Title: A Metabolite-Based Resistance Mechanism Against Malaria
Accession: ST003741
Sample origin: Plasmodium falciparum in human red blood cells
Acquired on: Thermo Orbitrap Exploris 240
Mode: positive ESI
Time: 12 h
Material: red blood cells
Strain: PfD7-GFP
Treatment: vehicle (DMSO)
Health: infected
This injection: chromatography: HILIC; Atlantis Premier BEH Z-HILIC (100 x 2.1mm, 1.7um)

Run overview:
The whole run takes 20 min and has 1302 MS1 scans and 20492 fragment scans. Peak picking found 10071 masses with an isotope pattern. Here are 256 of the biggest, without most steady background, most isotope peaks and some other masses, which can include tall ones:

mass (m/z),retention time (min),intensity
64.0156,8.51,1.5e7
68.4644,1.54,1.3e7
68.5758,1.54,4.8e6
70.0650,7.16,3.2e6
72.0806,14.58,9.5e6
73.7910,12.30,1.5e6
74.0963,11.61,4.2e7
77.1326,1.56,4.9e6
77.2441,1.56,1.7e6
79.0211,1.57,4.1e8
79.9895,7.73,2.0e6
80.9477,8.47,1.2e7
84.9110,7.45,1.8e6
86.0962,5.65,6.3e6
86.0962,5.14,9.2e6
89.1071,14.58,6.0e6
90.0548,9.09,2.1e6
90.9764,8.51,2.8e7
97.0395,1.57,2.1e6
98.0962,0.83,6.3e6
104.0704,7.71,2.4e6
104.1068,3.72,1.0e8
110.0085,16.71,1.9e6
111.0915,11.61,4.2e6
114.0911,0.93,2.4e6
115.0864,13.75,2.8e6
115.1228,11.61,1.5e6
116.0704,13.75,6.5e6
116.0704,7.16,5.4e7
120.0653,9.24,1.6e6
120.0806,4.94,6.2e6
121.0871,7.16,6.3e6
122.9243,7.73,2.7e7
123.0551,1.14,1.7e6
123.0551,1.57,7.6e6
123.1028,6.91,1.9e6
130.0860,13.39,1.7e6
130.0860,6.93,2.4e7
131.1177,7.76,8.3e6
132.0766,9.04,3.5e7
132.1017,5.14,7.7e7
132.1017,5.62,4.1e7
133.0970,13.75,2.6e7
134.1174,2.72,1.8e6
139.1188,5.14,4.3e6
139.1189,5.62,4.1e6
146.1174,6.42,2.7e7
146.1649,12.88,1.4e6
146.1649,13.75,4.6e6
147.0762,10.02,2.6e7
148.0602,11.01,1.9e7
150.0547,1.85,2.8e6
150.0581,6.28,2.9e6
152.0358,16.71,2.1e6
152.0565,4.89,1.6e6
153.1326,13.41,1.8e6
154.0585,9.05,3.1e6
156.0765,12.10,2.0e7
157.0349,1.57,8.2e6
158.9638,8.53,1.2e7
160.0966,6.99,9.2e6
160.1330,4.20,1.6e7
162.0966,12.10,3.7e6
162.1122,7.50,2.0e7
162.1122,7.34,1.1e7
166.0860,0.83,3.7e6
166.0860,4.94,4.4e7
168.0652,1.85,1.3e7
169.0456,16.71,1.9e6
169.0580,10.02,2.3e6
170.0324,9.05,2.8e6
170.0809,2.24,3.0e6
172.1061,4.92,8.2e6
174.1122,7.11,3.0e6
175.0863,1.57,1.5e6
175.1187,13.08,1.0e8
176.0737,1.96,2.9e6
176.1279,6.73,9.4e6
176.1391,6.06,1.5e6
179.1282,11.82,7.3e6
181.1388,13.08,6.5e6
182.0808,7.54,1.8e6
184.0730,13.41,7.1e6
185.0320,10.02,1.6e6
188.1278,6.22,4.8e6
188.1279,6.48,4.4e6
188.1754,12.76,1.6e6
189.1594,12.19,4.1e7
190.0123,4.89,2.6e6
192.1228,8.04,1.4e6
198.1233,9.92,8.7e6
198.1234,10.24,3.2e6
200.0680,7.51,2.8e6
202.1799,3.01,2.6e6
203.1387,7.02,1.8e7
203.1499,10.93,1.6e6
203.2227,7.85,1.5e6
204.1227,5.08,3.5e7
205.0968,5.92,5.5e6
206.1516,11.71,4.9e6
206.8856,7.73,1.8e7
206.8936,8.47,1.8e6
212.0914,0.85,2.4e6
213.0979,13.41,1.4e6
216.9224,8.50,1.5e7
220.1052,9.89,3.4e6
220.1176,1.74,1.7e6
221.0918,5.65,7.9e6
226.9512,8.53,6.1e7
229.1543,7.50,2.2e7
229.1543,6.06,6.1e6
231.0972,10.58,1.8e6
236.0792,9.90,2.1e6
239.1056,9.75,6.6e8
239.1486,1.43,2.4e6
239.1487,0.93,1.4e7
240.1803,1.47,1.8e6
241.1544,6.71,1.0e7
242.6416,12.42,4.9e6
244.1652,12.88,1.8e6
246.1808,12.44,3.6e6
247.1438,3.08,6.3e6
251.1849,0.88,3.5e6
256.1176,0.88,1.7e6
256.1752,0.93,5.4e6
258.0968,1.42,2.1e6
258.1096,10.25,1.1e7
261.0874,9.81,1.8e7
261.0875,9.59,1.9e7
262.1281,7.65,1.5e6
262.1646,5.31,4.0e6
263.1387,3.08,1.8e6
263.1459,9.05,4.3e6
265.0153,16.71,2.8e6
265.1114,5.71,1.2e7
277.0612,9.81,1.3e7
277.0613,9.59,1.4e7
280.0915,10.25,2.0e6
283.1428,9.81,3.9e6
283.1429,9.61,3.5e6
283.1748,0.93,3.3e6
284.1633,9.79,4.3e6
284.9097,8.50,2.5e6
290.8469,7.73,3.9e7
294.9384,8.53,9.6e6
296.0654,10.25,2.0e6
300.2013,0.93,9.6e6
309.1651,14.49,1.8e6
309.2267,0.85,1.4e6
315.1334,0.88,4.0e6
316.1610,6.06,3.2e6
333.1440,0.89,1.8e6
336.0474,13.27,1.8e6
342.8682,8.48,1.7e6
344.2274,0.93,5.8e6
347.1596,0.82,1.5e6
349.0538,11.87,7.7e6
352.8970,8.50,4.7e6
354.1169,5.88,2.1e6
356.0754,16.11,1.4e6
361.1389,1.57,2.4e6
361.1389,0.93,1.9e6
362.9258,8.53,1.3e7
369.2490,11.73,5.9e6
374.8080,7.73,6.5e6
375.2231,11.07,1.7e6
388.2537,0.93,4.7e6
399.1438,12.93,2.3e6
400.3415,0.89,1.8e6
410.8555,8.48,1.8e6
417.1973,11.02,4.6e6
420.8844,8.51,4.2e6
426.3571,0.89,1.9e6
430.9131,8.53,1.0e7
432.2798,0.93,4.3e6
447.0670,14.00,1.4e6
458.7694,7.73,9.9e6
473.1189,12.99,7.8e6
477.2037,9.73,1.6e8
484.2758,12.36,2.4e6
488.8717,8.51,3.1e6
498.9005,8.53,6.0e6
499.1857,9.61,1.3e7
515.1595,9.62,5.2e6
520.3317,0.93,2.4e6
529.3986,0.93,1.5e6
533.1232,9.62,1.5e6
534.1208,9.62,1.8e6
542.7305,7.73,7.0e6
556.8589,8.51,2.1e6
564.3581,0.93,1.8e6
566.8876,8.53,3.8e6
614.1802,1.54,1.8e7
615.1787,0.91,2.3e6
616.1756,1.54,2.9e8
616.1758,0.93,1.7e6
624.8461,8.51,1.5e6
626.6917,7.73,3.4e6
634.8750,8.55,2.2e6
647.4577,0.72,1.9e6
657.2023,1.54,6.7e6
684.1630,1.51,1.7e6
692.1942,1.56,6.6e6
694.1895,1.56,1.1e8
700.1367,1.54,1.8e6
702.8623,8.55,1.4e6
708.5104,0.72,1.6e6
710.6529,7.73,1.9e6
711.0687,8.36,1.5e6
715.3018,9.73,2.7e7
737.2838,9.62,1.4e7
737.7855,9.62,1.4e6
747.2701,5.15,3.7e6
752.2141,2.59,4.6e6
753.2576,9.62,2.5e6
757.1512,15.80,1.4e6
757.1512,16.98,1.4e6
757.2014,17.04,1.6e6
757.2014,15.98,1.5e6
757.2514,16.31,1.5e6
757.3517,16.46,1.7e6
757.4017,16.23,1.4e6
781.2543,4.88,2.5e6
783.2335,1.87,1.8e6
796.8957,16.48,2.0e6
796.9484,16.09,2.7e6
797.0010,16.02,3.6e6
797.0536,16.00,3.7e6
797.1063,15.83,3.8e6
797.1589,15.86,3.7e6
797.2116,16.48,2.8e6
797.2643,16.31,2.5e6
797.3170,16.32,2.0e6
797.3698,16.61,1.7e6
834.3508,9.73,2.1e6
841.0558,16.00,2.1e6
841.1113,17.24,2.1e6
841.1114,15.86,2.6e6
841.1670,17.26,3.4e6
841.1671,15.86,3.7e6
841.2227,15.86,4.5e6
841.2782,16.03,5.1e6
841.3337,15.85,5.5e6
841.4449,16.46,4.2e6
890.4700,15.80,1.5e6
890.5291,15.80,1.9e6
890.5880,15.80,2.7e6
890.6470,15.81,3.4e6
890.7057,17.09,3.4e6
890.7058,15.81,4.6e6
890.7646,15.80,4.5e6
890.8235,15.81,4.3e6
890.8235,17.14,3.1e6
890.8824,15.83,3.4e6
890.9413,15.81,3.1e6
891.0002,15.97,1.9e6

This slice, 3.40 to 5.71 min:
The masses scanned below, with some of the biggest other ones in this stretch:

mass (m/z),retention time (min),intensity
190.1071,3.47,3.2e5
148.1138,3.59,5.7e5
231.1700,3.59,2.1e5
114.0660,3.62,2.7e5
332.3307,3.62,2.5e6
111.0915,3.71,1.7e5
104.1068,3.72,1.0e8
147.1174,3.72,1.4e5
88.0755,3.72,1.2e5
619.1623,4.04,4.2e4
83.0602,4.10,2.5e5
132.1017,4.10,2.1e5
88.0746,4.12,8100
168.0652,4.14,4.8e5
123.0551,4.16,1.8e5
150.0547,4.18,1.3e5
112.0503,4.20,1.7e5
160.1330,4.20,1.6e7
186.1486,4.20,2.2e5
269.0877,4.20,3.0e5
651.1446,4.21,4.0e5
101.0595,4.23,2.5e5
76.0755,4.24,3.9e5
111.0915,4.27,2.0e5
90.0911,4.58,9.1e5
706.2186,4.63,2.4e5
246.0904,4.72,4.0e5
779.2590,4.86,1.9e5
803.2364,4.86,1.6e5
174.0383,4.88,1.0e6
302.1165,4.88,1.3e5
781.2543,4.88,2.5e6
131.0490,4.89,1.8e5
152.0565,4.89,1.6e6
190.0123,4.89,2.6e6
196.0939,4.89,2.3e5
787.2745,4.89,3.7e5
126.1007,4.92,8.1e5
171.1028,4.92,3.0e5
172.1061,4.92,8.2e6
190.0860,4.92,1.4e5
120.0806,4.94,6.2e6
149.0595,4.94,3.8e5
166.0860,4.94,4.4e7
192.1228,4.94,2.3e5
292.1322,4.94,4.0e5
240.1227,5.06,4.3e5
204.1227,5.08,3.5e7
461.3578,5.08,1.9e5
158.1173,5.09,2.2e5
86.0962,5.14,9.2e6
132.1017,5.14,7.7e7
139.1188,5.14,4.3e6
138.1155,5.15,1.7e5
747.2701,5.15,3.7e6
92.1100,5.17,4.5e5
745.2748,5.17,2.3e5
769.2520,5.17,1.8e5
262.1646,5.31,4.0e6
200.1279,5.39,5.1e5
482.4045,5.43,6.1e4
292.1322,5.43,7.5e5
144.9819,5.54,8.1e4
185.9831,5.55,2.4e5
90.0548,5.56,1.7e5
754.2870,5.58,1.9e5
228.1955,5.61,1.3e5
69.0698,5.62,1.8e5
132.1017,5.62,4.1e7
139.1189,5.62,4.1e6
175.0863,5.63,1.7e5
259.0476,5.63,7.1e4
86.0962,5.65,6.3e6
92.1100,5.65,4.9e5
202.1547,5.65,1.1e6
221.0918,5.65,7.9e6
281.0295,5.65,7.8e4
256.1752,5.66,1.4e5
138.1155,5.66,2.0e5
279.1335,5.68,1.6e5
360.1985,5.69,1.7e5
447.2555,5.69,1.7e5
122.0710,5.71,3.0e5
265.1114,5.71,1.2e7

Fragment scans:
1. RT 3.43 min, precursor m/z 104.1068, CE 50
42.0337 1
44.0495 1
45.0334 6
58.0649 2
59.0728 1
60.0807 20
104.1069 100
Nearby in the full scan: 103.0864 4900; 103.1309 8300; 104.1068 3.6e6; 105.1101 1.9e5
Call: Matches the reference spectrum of Choline. Formula C5H14NO, ion [M]+, structure C[N+](C)(C)CCO. Stereochemistry is not determined. (Organic nitrogen compounds > Organonitrogen compounds).
Annotated peaks: m/z 44.0495 C2H6N+ (loss of C3H8O); m/z 45.0334 C2H5O+ (loss of C3H9N); m/z 58.0649 C3H8N+ dimethyliminium; m/z 60.0807 C3H10N+ protonated trimethylamine; m/z 104.1069 precursor

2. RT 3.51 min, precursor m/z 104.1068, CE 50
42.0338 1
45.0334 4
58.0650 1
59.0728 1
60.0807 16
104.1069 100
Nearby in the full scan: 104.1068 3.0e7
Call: Choline, C[N+](C)(C)CCO; C5H14NO, [M]+. No standard was run. Class: Organonitrogen compounds.
Possible structures for C5H14NO [M]+ (probability): 0.94 Choline, C[N+](C)(C)CCO; 0.06 something else
Annotated peaks: m/z 42.0338 C2H4N+; m/z 45.0334 C2H5O+ (loss of C3H9N); m/z 58.0650 C3H8N+ dimethyliminium; m/z 60.0807 C3H10N+ protonated trimethylamine; m/z 104.1069 precursor

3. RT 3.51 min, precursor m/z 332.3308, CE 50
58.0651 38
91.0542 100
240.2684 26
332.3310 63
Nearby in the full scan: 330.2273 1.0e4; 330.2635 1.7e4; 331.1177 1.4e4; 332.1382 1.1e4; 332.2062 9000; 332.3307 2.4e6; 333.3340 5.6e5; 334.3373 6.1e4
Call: [M]+ of C23H42N: Benzyl-dimethyl-tetradecylammonium, CCCCCCCCCCCCCC[N+](C)(C)Cc1ccccc1, or an isomer much like it. Class: Benzene and substituted derivatives.
Annotated peaks: m/z 58.0651 C3H8N+; m/z 91.0542 C7H7+; m/z 240.2684 C16H34N+ (loss of C7H8); m/z 332.3310 precursor

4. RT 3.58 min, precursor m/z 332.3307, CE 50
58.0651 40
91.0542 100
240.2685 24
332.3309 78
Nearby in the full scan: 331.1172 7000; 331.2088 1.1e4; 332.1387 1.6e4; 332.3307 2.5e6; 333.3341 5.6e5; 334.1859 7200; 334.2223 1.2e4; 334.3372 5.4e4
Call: [M]+ of C23H42N: Benzyl-dimethyl-tetradecylammonium, CCCCCCCCCCCCCC[N+](C)(C)Cc1ccccc1, or an isomer much like it. Class: Benzene and substituted derivatives.
Annotated peaks: m/z 58.0651 C3H8N+; m/z 91.0542 C7H7+; m/z 240.2685 C16H34N+ (loss of C7H8); m/z 332.3309 precursor

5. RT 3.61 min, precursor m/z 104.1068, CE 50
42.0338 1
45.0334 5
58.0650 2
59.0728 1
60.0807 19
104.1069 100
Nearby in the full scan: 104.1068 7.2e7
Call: Choline, C[N+](C)(C)CCO; C5H14NO, [M]+. No standard was run. Class: Organonitrogen compounds.
Possible structures for C5H14NO [M]+ (probability): 0.94 Choline, C[N+](C)(C)CCO; 0.06 something else
Annotated peaks: m/z 42.0338 C2H4N+; m/z 45.0334 C2H5O+ (loss of C3H9N); m/z 58.0650 C3H8N+ dimethyliminium; m/z 60.0807 C3H10N+ protonated trimethylamine; m/z 104.1069 precursor

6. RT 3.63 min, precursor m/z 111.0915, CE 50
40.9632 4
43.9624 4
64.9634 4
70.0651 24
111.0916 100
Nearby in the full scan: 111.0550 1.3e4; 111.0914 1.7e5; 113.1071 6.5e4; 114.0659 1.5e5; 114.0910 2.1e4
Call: Composition C6H11N2+; not identified further.
Annotated peaks: m/z 70.0651 C4H8N+ (loss of C2H3N); m/z 111.0916 precursor

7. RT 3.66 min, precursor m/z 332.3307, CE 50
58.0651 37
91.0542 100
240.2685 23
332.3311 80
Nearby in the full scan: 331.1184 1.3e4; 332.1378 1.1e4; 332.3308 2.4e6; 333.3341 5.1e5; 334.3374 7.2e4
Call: [M]+ of C23H42N: Benzyl-dimethyl-tetradecylammonium, CCCCCCCCCCCCCC[N+](C)(C)Cc1ccccc1, or an isomer much like it. Class: Benzene and substituted derivatives.
Annotated peaks: m/z 58.0651 C3H8N+; m/z 91.0542 C7H7+; m/z 240.2685 C16H34N+ (loss of C7H8); m/z 332.3311 precursor

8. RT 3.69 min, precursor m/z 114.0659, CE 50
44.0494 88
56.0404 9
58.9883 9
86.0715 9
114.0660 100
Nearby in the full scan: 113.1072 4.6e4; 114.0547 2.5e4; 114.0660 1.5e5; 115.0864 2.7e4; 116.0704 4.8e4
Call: Likely formula C4H7N3O ([M+H]+, ion C4H8N3O+).
Possible structures for C4H7N3O [M+H]+ (probability): 0.13 Creatinine, CN1CC(=O)NC1=N; 0.04 5-amino-3-methylimidazol-4-ol, Cn1cnc(N)c1O (in silico); 0.83 something else
Annotated peaks: m/z 44.0494 C2H6N+ (loss of C2H2N2O); m/z 86.0715 C3H8N3+ (loss of CO); m/z 114.0660 precursor

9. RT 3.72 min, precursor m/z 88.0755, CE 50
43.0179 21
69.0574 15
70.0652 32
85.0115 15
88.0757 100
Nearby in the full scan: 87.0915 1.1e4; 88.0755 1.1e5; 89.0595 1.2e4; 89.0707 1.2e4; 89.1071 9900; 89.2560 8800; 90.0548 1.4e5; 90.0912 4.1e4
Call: Likely formula C4H9NO ([M+H]+, ion C4H10NO+).
Possible structures for C4H9NO [M+H]+ (probability): 0.32 2-(1-Aziridinyl)ethanol, OCCN1CC1; 0.04 2-aminobut-3-en-2-ol, C=CC(C)(N)O; 0.64 something else
Annotated peaks: m/z 43.0179 C2H3O+ (loss of C2H7N); m/z 70.0652 C4H8N+ (loss of H2O); m/z 88.0757 precursor

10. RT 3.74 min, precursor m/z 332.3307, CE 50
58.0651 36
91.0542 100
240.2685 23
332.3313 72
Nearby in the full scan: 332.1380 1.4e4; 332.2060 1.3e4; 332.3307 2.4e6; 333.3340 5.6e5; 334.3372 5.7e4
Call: [M]+ of C23H42N: Benzyl-dimethyl-tetradecylammonium, CCCCCCCCCCCCCC[N+](C)(C)Cc1ccccc1, or an isomer much like it. Class: Benzene and substituted derivatives.
Annotated peaks: m/z 58.0651 C3H8N+; m/z 91.0542 C7H7+; m/z 240.2685 C16H34N+ (loss of C7H8); m/z 332.3313 precursor

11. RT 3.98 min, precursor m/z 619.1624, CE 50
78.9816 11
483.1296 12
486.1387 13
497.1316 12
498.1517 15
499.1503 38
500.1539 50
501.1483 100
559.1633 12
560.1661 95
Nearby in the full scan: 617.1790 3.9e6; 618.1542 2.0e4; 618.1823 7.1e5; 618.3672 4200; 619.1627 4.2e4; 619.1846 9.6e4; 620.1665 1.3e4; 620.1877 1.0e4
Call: Candidate ion formulas, none certain: C35H30F2KN2O2S+ 0.13. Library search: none. The spectrum may be mixed.

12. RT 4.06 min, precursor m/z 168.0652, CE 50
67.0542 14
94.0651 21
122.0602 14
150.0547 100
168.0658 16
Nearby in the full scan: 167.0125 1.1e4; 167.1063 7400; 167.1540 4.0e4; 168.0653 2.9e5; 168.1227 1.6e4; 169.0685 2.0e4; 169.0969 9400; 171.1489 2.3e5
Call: Likely formula C8H9NO3 ([M+H]+, ion C8H10NO3+). Class: Pyridines and derivatives.
Possible structures for C8H9NO3 [M+H]+ (probability): 0.15 Pyridoxal, Cc1ncc(CO)c(C=O)c1O; 0.85 something else
Annotated peaks: m/z 67.0542 C5H7+; m/z 94.0651 C6H8N+ (loss of C2H2O3); m/z 122.0602 C7H8NO+ (loss of CH2O2); m/z 150.0547 C8H8NO2+ (loss of H2O); m/z 168.0658 precursor

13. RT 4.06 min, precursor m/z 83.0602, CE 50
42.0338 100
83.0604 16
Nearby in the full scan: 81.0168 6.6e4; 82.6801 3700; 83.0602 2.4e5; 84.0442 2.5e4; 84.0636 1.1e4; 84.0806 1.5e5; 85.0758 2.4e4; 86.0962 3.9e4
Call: Composition C4H7N2+; not identified further.
Annotated peaks: m/z 42.0338 C2H4N+ (loss of C2H3N); m/z 83.0604 precursor

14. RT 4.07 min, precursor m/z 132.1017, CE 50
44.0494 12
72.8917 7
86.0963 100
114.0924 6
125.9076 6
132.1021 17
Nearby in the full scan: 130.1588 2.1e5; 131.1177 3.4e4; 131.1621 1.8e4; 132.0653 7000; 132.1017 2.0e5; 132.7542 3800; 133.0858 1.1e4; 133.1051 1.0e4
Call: Likely formula C6H13NO2 ([M+H]+, ion C6H14NO2+). Class: Carboxylic acids and derivatives.
Possible structures for C6H13NO2 [M+H]+ (probability): 0.34 Leucine, CC(C)CC(N)C(=O)O; 0.66 something else
Annotated peaks: m/z 44.0494 C2H6N+ (loss of C4H8O2); m/z 86.0963 C5H12N+ (loss of CH2O2); m/z 132.1021 precursor

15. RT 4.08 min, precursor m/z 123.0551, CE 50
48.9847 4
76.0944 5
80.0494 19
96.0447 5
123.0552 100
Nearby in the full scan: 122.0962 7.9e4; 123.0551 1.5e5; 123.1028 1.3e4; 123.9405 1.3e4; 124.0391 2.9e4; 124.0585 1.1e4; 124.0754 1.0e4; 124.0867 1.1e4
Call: Likely formula C6H6N2O ([M+H]+, ion C6H7N2O+).
Annotated peaks: m/z 80.0494 C5H6N+ (loss of HNCO); m/z 96.0447 C5H6NO+ (loss of HCN); m/z 123.0552 precursor

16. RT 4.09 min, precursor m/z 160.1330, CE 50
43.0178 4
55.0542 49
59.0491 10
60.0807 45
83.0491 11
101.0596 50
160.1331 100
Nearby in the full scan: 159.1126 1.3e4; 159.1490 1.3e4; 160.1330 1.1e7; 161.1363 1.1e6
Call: Composition C8H18NO2+; not identified further.
Annotated peaks: m/z 43.0178 C2H3O+; m/z 55.0542 C4H7+; m/z 59.0491 C3H7O+; m/z 60.0807 C3H10N+; m/z 83.0491 C5H7O+; m/z 101.0596 C5H9O2+ (loss of C3H9N); m/z 160.1331 precursor

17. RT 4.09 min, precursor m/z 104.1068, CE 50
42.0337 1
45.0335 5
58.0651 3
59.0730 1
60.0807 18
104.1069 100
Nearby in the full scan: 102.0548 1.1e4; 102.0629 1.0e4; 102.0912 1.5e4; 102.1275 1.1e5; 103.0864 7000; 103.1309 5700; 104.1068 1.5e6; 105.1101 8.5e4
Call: Choline, C[N+](C)(C)CCO; C5H14NO, [M]+. No standard was run. Class: Organonitrogen compounds.
Possible structures for C5H14NO [M]+ (probability): 0.95 Choline, C[N+](C)(C)CCO; 0.05 something else
Annotated peaks: m/z 45.0335 C2H5O+ (loss of C3H9N); m/z 58.0651 C3H8N+ dimethyliminium; m/z 60.0807 C3H10N+ protonated trimethylamine; m/z 104.1069 precursor

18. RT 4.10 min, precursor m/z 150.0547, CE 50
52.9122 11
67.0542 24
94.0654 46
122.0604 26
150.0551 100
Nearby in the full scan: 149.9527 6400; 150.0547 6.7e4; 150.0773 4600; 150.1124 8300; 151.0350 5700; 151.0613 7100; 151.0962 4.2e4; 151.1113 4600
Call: Composition C8H8NO2+; not identified further.
Possible structures for C8H9NO3 [M+H-H2O]+ (probability): 0.16 Pyridoxal, Cc1ncc(CO)c(C=O)c1O; 0.84 something else
Annotated peaks: m/z 67.0542 C5H7+ (loss of C3HNO2); m/z 94.0654 C6H8N+ (loss of C2O2); m/z 122.0604 C7H8NO+ (loss of CO); m/z 150.0551 precursor

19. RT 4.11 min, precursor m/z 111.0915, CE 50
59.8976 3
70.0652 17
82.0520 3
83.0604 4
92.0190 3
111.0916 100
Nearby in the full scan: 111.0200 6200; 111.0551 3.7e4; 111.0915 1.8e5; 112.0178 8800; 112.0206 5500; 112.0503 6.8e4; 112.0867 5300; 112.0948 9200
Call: Composition C6H11N2+; not identified further.
Annotated peaks: m/z 70.0652 C4H8N+ (loss of C2H3N); m/z 83.0604 C4H7N2+ (loss of C2H4); m/z 111.0916 precursor

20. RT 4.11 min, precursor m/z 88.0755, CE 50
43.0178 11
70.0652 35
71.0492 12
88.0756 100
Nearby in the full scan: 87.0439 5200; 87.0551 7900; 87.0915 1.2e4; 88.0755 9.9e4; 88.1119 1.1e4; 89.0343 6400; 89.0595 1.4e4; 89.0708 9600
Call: Likely formula C4H9NO ([M+H]+, ion C4H10NO+).
Possible structures for C4H9NO [M+H]+ (probability): 0.23 3-aminobutan-2-one, CC(=O)C(C)N; 0.03 4-iminobutan-2-ol, CC(O)CC=N; 0.74 something else
Annotated peaks: m/z 43.0178 C2H3O+ (loss of C2H7N); m/z 70.0652 C4H8N+ (loss of H2O); m/z 71.0492 C4H7O+ (loss of NH3); m/z 88.0756 precursor

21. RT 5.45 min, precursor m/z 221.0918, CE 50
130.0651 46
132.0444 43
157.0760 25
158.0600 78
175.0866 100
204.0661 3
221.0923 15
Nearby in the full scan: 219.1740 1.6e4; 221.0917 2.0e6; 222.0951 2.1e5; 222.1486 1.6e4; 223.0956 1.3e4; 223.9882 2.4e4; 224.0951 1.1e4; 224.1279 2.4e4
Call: Tentatively Oxindolylalanine, NC(CC1C(=O)Nc2ccccc21)C(=O)O (C11H12N2O3, [M+H]+). Class: Indoles and derivatives.
Possible structures for C11H12N2O3 [M+H]+ (probability): 0.64 Oxindolylalanine, NC(CC1C(=O)Nc2ccccc21)C(=O)O; 0.04 O=C(O)C1CC2c3ccccc3NOC2N1; 0.04 2-(3-amino-2-oxo-3,4-dihydro-1H-quinolin-4-yl)acetic acid, NC1C(=O)Nc2ccccc2C1CC(=O)O; 0.03 O=C(O)C1CC2(O)c3ccccc3NC2N1; 0.25 something else
Annotated peaks: m/z 130.0651 C9H8N+ (loss of C2H5NO3); m/z 132.0444 C8H6NO+ (loss of C3H7NO2); m/z 157.0760 C10H9N2+ (loss of CH2O2 + H2O); m/z 158.0600 C10H8NO+ (loss of CH5NO2); m/z 175.0866 C10H11N2O+ (loss of CH2O2); m/z 221.0923 precursor

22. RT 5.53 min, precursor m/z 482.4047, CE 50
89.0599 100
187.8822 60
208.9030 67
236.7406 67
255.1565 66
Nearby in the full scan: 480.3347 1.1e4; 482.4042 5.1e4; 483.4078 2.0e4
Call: Tentative composition C25H56NO7+. This scan alone may not settle the call. Much of the strong signal is not assigned to this ion.

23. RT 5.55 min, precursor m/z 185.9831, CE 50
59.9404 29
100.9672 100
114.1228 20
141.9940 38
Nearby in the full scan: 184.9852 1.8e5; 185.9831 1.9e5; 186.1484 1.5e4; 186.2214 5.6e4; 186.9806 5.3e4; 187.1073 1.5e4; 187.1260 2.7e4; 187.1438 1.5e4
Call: Reads as inorganic or metal-containing ion. This scan alone may not settle the call.

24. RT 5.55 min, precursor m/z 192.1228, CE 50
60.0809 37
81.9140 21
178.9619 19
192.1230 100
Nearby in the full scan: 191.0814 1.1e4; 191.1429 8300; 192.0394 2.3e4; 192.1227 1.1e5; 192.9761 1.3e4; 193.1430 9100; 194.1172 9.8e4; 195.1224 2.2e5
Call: Tentative composition C8H18NO4+.

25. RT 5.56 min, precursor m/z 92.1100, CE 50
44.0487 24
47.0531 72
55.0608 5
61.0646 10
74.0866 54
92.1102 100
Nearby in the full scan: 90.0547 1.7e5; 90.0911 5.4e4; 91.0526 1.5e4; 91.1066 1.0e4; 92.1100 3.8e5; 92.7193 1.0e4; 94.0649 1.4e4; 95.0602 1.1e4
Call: Precursor loses C2H7N to 47.0531. No formula scored well. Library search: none.

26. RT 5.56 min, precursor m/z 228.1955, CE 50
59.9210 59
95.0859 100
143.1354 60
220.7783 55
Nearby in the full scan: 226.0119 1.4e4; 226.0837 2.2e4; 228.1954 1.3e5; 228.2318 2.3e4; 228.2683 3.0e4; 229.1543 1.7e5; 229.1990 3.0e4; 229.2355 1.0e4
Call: Composition C13H26NO2+; not identified further.

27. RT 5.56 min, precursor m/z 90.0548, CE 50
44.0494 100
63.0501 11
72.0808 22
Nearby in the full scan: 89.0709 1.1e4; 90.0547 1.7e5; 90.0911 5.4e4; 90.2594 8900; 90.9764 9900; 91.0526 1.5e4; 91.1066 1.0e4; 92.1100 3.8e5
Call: Likely formula C3H7NO2 ([M+H]+, ion C3H8NO2+).
Annotated peaks: m/z 44.0494 C2H6N+ (loss of CH2O2)

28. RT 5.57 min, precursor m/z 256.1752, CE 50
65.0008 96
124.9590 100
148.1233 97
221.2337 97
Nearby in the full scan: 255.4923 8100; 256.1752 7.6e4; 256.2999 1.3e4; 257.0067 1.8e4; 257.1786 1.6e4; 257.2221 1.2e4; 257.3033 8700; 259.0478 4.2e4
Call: Tentative composition C10H26NO6+. Another ion of the same compound would help confirm this. Much of the strong signal is not assigned to this ion.

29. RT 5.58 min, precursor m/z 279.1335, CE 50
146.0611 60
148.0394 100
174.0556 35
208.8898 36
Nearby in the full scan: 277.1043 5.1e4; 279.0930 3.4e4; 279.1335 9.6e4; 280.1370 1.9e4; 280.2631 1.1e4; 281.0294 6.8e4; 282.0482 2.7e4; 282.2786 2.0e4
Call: Tentative composition C14H19N2O4+.
Annotated peaks: m/z 148.0394 C8H6NO2+; m/z 174.0556 C10H8NO2+

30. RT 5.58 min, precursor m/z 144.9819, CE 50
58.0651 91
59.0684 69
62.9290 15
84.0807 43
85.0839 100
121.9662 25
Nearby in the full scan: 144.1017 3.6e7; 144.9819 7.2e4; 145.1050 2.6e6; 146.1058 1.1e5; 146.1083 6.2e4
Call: Reads as inorganic or metal-containing ion. This scan alone may not settle the call. The spectrum may be mixed.

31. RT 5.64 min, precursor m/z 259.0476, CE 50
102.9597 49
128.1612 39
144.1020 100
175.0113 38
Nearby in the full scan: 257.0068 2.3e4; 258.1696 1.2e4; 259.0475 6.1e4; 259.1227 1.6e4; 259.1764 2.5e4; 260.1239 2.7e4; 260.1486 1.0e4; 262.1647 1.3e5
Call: Appears at about the same time as scan 21, and the two masses fit one molecule, C11H12N2O3, as [M+H]+ there and [M+K]+ here. That would make the ion C11H12KN2O3+.

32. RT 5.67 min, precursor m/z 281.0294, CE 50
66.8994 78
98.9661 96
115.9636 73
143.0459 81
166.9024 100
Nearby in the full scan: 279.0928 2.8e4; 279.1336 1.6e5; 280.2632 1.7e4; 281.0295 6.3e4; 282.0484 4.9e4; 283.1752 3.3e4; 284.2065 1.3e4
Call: Reads as inorganic or metal-containing ion.

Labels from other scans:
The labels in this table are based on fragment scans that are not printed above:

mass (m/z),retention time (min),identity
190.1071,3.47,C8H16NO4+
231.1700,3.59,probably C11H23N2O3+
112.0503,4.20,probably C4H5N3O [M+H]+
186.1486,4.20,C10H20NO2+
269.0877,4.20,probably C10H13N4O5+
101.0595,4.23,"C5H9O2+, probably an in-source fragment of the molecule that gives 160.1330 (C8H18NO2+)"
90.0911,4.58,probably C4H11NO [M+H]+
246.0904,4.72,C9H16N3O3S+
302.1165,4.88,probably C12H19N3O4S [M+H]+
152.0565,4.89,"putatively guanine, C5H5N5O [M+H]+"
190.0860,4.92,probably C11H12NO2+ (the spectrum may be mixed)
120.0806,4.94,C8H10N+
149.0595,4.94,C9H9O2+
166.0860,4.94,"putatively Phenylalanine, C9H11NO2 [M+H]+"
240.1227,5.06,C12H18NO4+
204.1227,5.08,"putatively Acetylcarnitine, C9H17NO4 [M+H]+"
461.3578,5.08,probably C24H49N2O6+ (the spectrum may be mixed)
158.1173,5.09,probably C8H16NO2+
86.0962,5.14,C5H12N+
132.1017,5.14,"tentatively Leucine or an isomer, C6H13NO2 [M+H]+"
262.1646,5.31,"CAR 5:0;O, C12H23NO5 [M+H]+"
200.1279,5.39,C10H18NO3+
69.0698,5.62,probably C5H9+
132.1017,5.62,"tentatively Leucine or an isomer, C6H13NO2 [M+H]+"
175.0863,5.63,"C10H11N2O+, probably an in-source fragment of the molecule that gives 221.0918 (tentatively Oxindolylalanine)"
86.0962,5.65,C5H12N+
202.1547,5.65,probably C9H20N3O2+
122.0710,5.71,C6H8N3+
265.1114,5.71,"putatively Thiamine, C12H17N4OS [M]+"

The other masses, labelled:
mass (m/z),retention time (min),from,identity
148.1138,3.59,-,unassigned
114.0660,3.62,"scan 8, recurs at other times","probably C4H7N3O [M+H]+ (perhaps background, or a peak's tail)"
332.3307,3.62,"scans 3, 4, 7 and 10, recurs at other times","Benzyl-dimethyl-tetradecylammonium or an isomer, C23H42N [M]+, usually a lab contaminant (perhaps background, or a peak's tail)"
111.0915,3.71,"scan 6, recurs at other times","C6H11N2+ (perhaps background, or a peak's tail)"
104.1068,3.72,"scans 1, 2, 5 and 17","putatively Choline, C5H14NO [M]+"
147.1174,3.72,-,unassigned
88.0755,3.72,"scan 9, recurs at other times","probably C4H9NO [M+H]+ (perhaps background, or a peak's tail)"
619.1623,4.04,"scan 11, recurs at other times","unassigned (perhaps background, or a peak's tail)"
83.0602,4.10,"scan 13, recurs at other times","C4H7N2+ (perhaps background, or a peak's tail)"
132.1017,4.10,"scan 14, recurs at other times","probably C6H13NO2 [M+H]+ (perhaps background, or a peak's tail)"
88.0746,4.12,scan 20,probably C4H9NO [M+H]+
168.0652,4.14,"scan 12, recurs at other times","probably C8H9NO3 [M+H]+ (perhaps background, or a peak's tail)"
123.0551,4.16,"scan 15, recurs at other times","probably C6H6N2O [M+H]+ (perhaps background, or a peak's tail)"
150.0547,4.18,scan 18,C8H8NO2+
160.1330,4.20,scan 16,C8H18NO2+
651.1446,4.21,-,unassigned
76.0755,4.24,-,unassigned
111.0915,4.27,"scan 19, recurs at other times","C6H11N2+ (perhaps background, or a peak's tail)"
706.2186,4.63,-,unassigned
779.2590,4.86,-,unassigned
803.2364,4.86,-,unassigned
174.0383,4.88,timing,probably [M+Na]+ of the molecule that gives 152.0565 (putatively guanine)
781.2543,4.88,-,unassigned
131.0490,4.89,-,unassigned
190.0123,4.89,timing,probably [M+K]+ of the molecule that gives 152.0565 (putatively guanine)
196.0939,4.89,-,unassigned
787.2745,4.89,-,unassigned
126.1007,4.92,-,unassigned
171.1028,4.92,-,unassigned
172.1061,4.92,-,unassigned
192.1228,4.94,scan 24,tentatively C8H18NO4+
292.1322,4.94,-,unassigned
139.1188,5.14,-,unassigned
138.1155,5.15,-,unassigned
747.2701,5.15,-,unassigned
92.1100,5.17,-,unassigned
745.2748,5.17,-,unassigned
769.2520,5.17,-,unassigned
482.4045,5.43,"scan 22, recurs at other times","tentatively C25H56NO7+ (the spectrum may be mixed) (perhaps background, or a peak's tail)"
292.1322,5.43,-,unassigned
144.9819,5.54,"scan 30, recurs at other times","probably an inorganic or metal-containing ion (perhaps background, or a peak's tail)"
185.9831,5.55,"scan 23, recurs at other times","probably an inorganic or metal-containing ion (perhaps background, or a peak's tail)"
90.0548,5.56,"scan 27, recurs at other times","probably C3H7NO2 [M+H]+ (perhaps background, or a peak's tail)"
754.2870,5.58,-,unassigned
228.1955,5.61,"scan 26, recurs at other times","probably C13H26NO2+ (perhaps background, or a peak's tail)"
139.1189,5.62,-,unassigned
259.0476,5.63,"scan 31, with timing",probably [M+K]+ of the molecule that gives 221.0918 (tentatively Oxindolylalanine)
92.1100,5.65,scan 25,unassigned
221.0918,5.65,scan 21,"tentatively Oxindolylalanine, C11H12N2O3 [M+H]+"
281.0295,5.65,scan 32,probably an inorganic or metal-containing ion
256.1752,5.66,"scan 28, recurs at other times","tentatively C10H26NO6+ (the spectrum may be mixed) (perhaps background, or a peak's tail)"
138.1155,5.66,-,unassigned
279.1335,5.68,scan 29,tentatively C14H19N2O4+
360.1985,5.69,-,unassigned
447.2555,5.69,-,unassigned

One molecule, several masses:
- At 4.89 min, 3 masses probably come from one molecule, putatively guanine (C5H5N5O): 152.0565 [M+H]+, 174.0383 [M+Na]+ and 190.0123 [M+K]+.
- At 5.65 min, 3 masses probably come from one molecule, tentatively Oxindolylalanine (C11H12N2O3): 221.0918 [M+H]+, 259.0476 [M+K]+ and 175.0863 fragment.